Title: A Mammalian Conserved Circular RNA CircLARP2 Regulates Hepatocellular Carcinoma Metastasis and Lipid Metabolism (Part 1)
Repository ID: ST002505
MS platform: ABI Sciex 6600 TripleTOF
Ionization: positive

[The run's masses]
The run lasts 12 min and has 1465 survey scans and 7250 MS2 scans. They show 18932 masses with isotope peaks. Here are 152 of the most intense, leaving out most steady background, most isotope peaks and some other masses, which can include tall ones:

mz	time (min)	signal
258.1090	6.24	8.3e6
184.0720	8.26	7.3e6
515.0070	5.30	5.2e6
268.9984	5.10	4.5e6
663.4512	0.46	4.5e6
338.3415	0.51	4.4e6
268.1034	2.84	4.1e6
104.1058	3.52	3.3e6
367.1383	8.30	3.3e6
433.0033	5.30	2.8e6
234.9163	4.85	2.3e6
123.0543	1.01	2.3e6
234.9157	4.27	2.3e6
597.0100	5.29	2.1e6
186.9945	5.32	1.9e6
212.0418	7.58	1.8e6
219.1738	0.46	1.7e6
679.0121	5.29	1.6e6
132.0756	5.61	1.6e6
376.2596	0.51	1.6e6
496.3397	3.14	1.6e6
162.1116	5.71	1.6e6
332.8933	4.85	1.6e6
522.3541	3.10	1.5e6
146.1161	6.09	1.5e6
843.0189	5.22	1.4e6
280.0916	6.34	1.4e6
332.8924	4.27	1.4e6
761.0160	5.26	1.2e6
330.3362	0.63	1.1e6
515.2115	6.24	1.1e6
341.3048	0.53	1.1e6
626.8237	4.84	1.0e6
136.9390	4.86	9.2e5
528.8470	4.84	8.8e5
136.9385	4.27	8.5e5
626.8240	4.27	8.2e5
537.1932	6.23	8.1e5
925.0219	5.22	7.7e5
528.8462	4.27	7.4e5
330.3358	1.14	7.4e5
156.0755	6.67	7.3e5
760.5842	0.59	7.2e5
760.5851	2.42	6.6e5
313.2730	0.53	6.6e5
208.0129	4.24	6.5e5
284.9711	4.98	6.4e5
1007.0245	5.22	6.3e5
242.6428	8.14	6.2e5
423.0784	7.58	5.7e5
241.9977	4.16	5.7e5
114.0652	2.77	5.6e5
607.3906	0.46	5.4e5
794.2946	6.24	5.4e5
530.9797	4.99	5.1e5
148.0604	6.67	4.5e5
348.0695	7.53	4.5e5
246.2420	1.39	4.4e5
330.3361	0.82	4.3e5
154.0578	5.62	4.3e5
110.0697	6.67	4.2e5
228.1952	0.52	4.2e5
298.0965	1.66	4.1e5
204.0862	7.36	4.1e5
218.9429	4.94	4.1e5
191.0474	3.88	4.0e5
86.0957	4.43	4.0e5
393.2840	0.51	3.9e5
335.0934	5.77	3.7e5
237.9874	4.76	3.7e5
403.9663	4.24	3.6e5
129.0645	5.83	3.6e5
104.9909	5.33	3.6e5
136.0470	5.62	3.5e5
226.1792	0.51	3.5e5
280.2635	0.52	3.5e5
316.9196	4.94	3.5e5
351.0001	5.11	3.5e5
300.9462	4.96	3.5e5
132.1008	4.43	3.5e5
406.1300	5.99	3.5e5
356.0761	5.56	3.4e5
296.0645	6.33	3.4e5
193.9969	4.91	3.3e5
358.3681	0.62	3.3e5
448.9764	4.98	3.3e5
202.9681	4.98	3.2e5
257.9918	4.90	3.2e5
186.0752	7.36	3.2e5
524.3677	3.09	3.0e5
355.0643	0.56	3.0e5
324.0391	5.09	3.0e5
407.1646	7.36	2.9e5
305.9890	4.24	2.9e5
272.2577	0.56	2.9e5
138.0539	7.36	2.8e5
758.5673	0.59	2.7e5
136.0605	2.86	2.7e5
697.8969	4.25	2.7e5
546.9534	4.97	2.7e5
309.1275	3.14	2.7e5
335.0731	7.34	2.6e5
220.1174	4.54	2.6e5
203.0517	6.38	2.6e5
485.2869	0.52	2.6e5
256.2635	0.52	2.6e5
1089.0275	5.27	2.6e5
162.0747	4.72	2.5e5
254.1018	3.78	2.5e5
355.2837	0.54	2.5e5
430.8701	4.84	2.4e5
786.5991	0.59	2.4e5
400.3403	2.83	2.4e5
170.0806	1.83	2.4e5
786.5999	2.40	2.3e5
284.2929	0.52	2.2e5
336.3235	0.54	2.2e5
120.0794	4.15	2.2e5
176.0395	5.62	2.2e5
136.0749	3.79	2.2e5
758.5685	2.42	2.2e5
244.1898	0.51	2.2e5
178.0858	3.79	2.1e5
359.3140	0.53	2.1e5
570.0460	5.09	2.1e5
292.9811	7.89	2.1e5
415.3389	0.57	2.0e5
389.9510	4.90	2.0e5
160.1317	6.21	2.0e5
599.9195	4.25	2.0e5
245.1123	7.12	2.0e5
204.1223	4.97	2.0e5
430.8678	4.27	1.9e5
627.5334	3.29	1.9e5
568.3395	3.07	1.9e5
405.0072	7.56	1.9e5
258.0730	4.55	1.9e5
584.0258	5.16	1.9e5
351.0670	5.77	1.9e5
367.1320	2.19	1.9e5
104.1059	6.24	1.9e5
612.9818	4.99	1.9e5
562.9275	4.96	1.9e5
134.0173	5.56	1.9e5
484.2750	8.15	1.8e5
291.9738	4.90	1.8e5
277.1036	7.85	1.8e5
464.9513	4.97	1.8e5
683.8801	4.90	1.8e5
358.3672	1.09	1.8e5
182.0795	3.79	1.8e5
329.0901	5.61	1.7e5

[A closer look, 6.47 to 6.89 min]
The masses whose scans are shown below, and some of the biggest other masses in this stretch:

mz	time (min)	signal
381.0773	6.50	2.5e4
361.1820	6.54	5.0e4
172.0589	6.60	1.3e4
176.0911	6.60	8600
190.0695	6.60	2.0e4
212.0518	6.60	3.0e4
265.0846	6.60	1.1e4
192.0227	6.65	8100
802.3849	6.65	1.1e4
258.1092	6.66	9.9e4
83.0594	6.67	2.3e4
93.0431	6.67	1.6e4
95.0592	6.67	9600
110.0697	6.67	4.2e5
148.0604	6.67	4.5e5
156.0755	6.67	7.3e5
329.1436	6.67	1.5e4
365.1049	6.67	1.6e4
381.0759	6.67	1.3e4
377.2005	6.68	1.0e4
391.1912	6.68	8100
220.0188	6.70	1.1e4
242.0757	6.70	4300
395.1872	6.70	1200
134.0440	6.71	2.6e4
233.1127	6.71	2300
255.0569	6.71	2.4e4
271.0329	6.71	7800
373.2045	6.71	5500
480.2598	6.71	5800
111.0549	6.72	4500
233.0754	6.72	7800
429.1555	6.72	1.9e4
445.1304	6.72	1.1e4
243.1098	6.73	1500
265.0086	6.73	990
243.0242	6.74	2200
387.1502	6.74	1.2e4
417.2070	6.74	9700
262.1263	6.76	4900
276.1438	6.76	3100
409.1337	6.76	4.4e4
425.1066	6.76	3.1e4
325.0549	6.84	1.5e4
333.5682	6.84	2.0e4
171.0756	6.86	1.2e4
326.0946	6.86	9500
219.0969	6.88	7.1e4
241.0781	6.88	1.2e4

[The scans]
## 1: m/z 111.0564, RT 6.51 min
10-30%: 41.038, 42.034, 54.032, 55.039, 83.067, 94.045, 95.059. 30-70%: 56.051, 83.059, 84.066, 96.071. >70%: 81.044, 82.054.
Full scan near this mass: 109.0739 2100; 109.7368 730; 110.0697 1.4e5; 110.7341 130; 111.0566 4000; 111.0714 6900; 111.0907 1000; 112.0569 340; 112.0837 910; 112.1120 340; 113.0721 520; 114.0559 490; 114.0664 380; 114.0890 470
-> Fragments with one fitting formula: 56.051 C3H6N+, 42.034 C2H4N+, 41.038 C3H5+. The spectrum may be mixed.

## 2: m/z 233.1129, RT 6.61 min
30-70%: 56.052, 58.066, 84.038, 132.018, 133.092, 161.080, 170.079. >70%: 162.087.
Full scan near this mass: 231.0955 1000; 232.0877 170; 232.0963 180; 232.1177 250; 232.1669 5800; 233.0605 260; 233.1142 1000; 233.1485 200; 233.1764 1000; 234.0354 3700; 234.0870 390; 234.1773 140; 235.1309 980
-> Ion C9H17N2O5+, likely [M+H]+ of C9H16N2O5; structure open. A better scan would help confirm this. (p = 0.81) The spectrum may be mixed.
Assigned peaks: 58.066 C3H8N+; 161.080 C7H13O4+

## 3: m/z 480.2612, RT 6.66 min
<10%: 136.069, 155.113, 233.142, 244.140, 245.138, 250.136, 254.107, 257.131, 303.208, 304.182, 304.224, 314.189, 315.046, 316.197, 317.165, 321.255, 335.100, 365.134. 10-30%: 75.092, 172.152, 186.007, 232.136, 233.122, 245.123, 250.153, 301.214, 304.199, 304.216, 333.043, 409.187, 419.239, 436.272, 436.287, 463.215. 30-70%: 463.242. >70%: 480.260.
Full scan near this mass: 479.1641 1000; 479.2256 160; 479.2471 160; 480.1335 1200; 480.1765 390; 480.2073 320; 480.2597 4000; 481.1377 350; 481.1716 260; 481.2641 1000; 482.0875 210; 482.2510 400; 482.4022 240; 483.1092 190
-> Neutral losses: CO2 to 436.272. Fragments with one fitting formula: 75.092 C3H11N2+.

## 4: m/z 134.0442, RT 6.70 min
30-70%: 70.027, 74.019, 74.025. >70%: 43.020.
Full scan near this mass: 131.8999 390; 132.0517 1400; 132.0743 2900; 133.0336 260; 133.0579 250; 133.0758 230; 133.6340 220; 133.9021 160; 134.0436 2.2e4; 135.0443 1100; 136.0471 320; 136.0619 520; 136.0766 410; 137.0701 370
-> The ion is C4H8NO4+. Much of the strong signal is not assigned to this ion.

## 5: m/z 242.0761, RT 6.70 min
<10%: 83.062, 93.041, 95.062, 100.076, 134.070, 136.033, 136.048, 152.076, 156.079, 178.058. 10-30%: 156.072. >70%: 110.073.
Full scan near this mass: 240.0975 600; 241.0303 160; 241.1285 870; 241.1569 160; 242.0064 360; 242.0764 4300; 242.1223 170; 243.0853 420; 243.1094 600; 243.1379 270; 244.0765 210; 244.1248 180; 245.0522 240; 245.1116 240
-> Ion C9H12N3O5+, likely [M+H]+ of C9H11N3O5; structure open. (p = 0.97). Class: Carboxylic acids and derivatives.
Ranked candidates for C9H11N3O5 [M+H]+: O=C(O)CC(=O)NC(Cc1cnc[nH]1)C(=O)O (in silico) 0.22; not listed 0.78

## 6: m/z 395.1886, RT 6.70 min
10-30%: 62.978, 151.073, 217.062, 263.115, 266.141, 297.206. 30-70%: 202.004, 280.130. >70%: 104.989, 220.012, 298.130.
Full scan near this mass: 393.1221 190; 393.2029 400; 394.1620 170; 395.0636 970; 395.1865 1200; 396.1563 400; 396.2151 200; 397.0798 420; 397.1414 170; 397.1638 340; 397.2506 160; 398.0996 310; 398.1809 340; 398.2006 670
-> The ion is C16H28N4NaO6+. This ion alone may not settle the call.

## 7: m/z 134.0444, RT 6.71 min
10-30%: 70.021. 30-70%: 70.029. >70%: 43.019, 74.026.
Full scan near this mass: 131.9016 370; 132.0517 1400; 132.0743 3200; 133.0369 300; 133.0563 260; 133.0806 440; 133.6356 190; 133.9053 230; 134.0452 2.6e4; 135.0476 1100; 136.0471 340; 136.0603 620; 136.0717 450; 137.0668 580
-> The ion is C4H8NO4+.

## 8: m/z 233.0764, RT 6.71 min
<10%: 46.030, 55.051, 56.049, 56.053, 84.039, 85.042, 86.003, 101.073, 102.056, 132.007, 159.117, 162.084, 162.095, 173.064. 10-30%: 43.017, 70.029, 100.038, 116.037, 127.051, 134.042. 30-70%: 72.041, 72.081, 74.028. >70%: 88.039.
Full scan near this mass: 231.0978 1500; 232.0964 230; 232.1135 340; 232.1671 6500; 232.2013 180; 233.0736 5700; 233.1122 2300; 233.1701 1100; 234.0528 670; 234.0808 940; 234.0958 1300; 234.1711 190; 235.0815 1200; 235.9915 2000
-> Ion C8H13N2O6+, likely [M+H]+ of C8H12N2O6; structure open. (p = 0.96).
Ranked candidates for C8H12N2O6 [M+H]+: 2-[(2-acetamidoacetyl)amino]butanedioic acid, CC(=O)NCC(=O)NC(CC(=O)O)C(=O)O 0.28; not listed 0.72
Assigned peaks: 43.017 C2H3O+; 46.030 CH4NO+; 56.049 C3H6N+; 70.029 C3H4NO+; 72.081 C4H10N+; 88.039 C3H6NO2+; 100.038 C4H6NO2+; 127.051 C5H7N2O2+

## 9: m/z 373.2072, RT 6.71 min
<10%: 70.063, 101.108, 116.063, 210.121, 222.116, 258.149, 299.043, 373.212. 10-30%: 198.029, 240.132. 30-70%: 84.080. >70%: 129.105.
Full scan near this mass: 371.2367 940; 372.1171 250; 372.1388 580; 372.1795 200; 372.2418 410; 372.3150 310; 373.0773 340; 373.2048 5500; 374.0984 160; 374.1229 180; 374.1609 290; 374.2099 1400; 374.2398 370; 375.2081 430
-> The ion is C16H29N4O6+. Much of the strong signal is not assigned to this ion.

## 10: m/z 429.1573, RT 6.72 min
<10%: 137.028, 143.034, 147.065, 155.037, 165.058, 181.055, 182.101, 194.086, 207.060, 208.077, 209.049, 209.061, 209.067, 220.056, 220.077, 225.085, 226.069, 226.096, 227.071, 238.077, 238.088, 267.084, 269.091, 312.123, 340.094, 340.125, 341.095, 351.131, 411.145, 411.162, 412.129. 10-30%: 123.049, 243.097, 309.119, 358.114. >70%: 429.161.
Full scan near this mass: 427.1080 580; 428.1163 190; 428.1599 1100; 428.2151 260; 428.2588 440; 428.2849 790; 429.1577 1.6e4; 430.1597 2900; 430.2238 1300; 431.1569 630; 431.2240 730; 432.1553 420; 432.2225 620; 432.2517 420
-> Tentative composition C15H26N4NaO9+. This ion alone may not settle the call. (p = 0.73).
Assigned peaks: 207.060 C6H11N2O6+; 208.077 C14H10NO+; 351.131 C15H19N4O6+; 411.145 C15H24N4NaO8+; 412.129 C15H23N3NaO9+; 429.161 C15H26N4NaO9+ precursor

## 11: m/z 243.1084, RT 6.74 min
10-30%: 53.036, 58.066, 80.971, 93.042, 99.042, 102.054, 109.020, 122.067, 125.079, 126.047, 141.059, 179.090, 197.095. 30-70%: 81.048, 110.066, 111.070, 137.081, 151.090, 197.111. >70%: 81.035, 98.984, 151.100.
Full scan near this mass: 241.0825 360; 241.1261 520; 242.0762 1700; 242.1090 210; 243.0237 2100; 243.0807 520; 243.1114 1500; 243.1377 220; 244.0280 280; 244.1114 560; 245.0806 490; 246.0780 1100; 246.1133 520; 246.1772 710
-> Fragments with one fitting formula: 102.054 C4H8NO2+, 58.066 C3H8N+.

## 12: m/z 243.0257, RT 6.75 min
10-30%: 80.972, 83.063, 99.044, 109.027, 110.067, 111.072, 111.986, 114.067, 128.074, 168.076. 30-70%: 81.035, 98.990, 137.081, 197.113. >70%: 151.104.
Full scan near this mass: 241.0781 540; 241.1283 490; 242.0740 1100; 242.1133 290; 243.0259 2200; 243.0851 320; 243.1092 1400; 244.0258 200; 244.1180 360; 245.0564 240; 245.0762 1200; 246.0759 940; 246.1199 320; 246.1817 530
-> Tentative composition C6H12O8P+. A better scan would help confirm this. Much of the strong signal is not assigned to this ion.

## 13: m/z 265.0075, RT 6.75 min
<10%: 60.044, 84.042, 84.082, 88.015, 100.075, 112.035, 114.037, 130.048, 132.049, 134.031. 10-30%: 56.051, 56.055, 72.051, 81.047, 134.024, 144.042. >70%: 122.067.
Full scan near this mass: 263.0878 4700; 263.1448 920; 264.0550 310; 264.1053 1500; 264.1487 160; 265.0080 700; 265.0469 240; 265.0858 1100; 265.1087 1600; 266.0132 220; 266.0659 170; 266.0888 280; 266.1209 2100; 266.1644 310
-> Fragments with one fitting formula: 60.044 C2H6NO+, 56.051 C3H6N+. The spectrum may be mixed.

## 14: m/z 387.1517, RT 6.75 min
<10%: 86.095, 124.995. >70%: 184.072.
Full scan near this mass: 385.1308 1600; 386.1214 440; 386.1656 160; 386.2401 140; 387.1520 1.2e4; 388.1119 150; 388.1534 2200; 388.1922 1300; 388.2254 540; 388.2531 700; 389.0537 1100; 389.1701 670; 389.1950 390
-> The ion is C13H28N2O9P+. (p = 0.98).
Ranked candidates for C13H27N2O9P [M+H]+: CC(=O)NC1C(OP(=O)([O-])OCC[N+](C)(C)C)OC(CO)C(O)C1O (in silico) 0.11; not listed 0.89
Assigned peaks: 184.072 C5H15NO4P+

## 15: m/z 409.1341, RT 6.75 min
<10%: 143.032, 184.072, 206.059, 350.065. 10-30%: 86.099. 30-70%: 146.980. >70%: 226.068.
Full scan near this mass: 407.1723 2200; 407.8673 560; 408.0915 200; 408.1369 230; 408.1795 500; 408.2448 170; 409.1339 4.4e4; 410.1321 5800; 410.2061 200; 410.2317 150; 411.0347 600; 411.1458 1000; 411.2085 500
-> Appears at about the same time as scan 14, and together they fit one molecule, C13H27N2O9P, as [M+H]+ there and [M+Na]+ here. That would make the ion C13H27N2NaO9P+.
Ranked candidates for C13H27N2O9P [M+Na]+: CC(=O)NC1C(OP(=O)([O-])OCC[N+](C)(C)C)OC(CO)C(O)C1O (in silico) 0.15; not listed 0.85
Assigned peaks: 226.068 C8H13NNaO5+

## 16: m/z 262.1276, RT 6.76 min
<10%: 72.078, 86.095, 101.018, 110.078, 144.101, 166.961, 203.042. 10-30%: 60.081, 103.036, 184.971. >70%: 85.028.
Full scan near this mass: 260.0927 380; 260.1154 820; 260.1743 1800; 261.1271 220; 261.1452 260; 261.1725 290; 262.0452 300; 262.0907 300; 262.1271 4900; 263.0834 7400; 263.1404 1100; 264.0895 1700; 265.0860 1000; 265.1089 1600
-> Lipid: CAR 4:1;O2 (C11H19NO6, [M+H]+). The places of the oxygens and of any double bond are not determined.
Assigned peaks: 60.081 C3H10N+; 85.028 C4H5O2+; 144.101 C7H14NO2+

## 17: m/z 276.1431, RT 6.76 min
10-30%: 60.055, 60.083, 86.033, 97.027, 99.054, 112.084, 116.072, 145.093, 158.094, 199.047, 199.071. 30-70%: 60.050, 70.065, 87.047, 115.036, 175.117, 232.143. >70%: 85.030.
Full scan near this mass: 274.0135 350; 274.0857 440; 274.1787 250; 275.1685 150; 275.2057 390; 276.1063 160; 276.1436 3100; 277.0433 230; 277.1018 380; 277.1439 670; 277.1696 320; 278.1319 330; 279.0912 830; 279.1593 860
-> Tentative composition C12H22NO6+. Much of the strong signal is not assigned to this ion.

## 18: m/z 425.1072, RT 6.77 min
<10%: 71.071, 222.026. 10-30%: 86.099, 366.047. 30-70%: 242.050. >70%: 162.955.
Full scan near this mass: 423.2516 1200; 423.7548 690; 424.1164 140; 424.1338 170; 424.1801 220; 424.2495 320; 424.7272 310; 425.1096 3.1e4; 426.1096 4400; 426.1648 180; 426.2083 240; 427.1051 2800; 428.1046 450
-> Appears at about the same time as scan 15, and the two masses fit one molecule, C13H27N2O9P, as [M+Na]+ there and [M+K]+ here. That would make the ion C13H27KN2O9P+.

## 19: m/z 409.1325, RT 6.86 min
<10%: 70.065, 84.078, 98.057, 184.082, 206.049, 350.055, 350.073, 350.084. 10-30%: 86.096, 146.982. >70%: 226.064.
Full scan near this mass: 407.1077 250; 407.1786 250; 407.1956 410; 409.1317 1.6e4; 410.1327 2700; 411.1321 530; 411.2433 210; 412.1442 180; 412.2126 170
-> Appears at about the same time as scan 14, and together they fit one molecule, C13H27N2O9P, as [M+H]+ there and [M+Na]+ here. That would make the ion C13H27N2NaO9P+.
Ranked candidates for C13H27N2O9P [M+Na]+: CC(=O)NC1C(OP(=O)([O-])OCC[N+](C)(C)C)OC(CO)C(O)C1O (in silico) 0.15; not listed 0.85
Assigned peaks: 86.096 C5H12N+; 146.982 C2H5NaO4P+; 184.082 C5H14NO6+; 226.064 C10H13NO3P+

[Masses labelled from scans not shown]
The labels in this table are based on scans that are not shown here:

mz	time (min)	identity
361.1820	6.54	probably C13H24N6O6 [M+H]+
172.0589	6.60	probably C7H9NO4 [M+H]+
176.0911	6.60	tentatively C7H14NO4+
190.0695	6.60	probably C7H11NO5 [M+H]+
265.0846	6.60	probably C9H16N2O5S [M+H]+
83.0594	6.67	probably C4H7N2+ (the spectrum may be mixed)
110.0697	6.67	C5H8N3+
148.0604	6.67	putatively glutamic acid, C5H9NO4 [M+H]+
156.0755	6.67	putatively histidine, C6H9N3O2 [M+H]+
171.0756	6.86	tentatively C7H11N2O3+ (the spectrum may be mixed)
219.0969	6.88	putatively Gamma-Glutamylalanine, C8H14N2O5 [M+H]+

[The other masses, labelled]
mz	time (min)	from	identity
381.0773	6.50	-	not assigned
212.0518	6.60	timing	probably [M+Na]+ of the molecule that gives 190.0695 (C7H11NO5)
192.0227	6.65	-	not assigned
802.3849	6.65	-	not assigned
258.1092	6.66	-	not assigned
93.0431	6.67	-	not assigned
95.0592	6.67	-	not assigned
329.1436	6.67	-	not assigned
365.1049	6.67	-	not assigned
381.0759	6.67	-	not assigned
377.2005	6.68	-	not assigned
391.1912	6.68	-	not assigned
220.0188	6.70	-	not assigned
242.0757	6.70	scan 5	probably C9H11N3O5 [M+H]+
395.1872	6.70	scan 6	probably C16H28N4NaO6+
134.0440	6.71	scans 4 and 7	probably C4H8NO4+ (the spectrum may be mixed)
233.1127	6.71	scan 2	probably C9H16N2O5 [M+H]+ (the spectrum may be mixed)
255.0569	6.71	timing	probably [M+Na]+ of the molecule that gives 233.0754 (C8H12N2O6)
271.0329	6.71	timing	probably [M+K]+ of the molecule that gives 233.0754 (C8H12N2O6)
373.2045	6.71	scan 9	probably C16H29N4O6+ (the spectrum may be mixed)
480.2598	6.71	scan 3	not assigned
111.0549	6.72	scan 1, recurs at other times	not assigned (perhaps background, or a peak's tail)
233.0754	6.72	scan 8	probably C8H12N2O6 [M+H]+
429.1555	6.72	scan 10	tentatively C15H26N4NaO9+
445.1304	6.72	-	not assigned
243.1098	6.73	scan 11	not assigned
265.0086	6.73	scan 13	not assigned
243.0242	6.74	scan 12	tentatively C6H12O8P+ (the spectrum may be mixed)
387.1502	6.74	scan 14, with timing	probably [M+H]+ of the molecule that gives 409.1337 (C13H27N2O9P)
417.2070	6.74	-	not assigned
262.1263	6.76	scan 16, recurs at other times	CAR 4:1;O2, C11H19NO6 [M+H]+ (perhaps background, or a peak's tail)
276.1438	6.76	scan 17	tentatively C12H22NO6+ (the spectrum may be mixed)
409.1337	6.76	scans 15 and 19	probably C13H27N2O9P [M+Na]+
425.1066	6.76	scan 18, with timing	probably [M+K]+ of the molecule that gives 409.1337 (C13H27N2O9P)
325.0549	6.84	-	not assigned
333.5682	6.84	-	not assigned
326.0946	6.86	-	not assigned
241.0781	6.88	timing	probably [M+Na]+ of the molecule that gives 219.0969 (putatively Gamma-Glutamylalanine)

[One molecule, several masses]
- At 6.60 min, 2 masses probably come from one molecule, C7H11NO5: 190.0695 [M+H]+ and 212.0518 [M+Na]+.
- At 6.72 min, 3 masses probably come from one molecule, C8H12N2O6: 233.0754 [M+H]+, 255.0569 [M+Na]+ and 271.0329 [M+K]+.
- At 6.76 min, 3 masses probably come from one molecule, C13H27N2O9P: 409.1337 [M+Na]+, 387.1502 [M+H]+ and 425.1066 [M+K]+.
- At 6.88 min, 2 masses probably come from one molecule, putatively Gamma-Glutamylalanine (C8H14N2O5): 219.0969 [M+H]+ and 241.0781 [M+Na]+.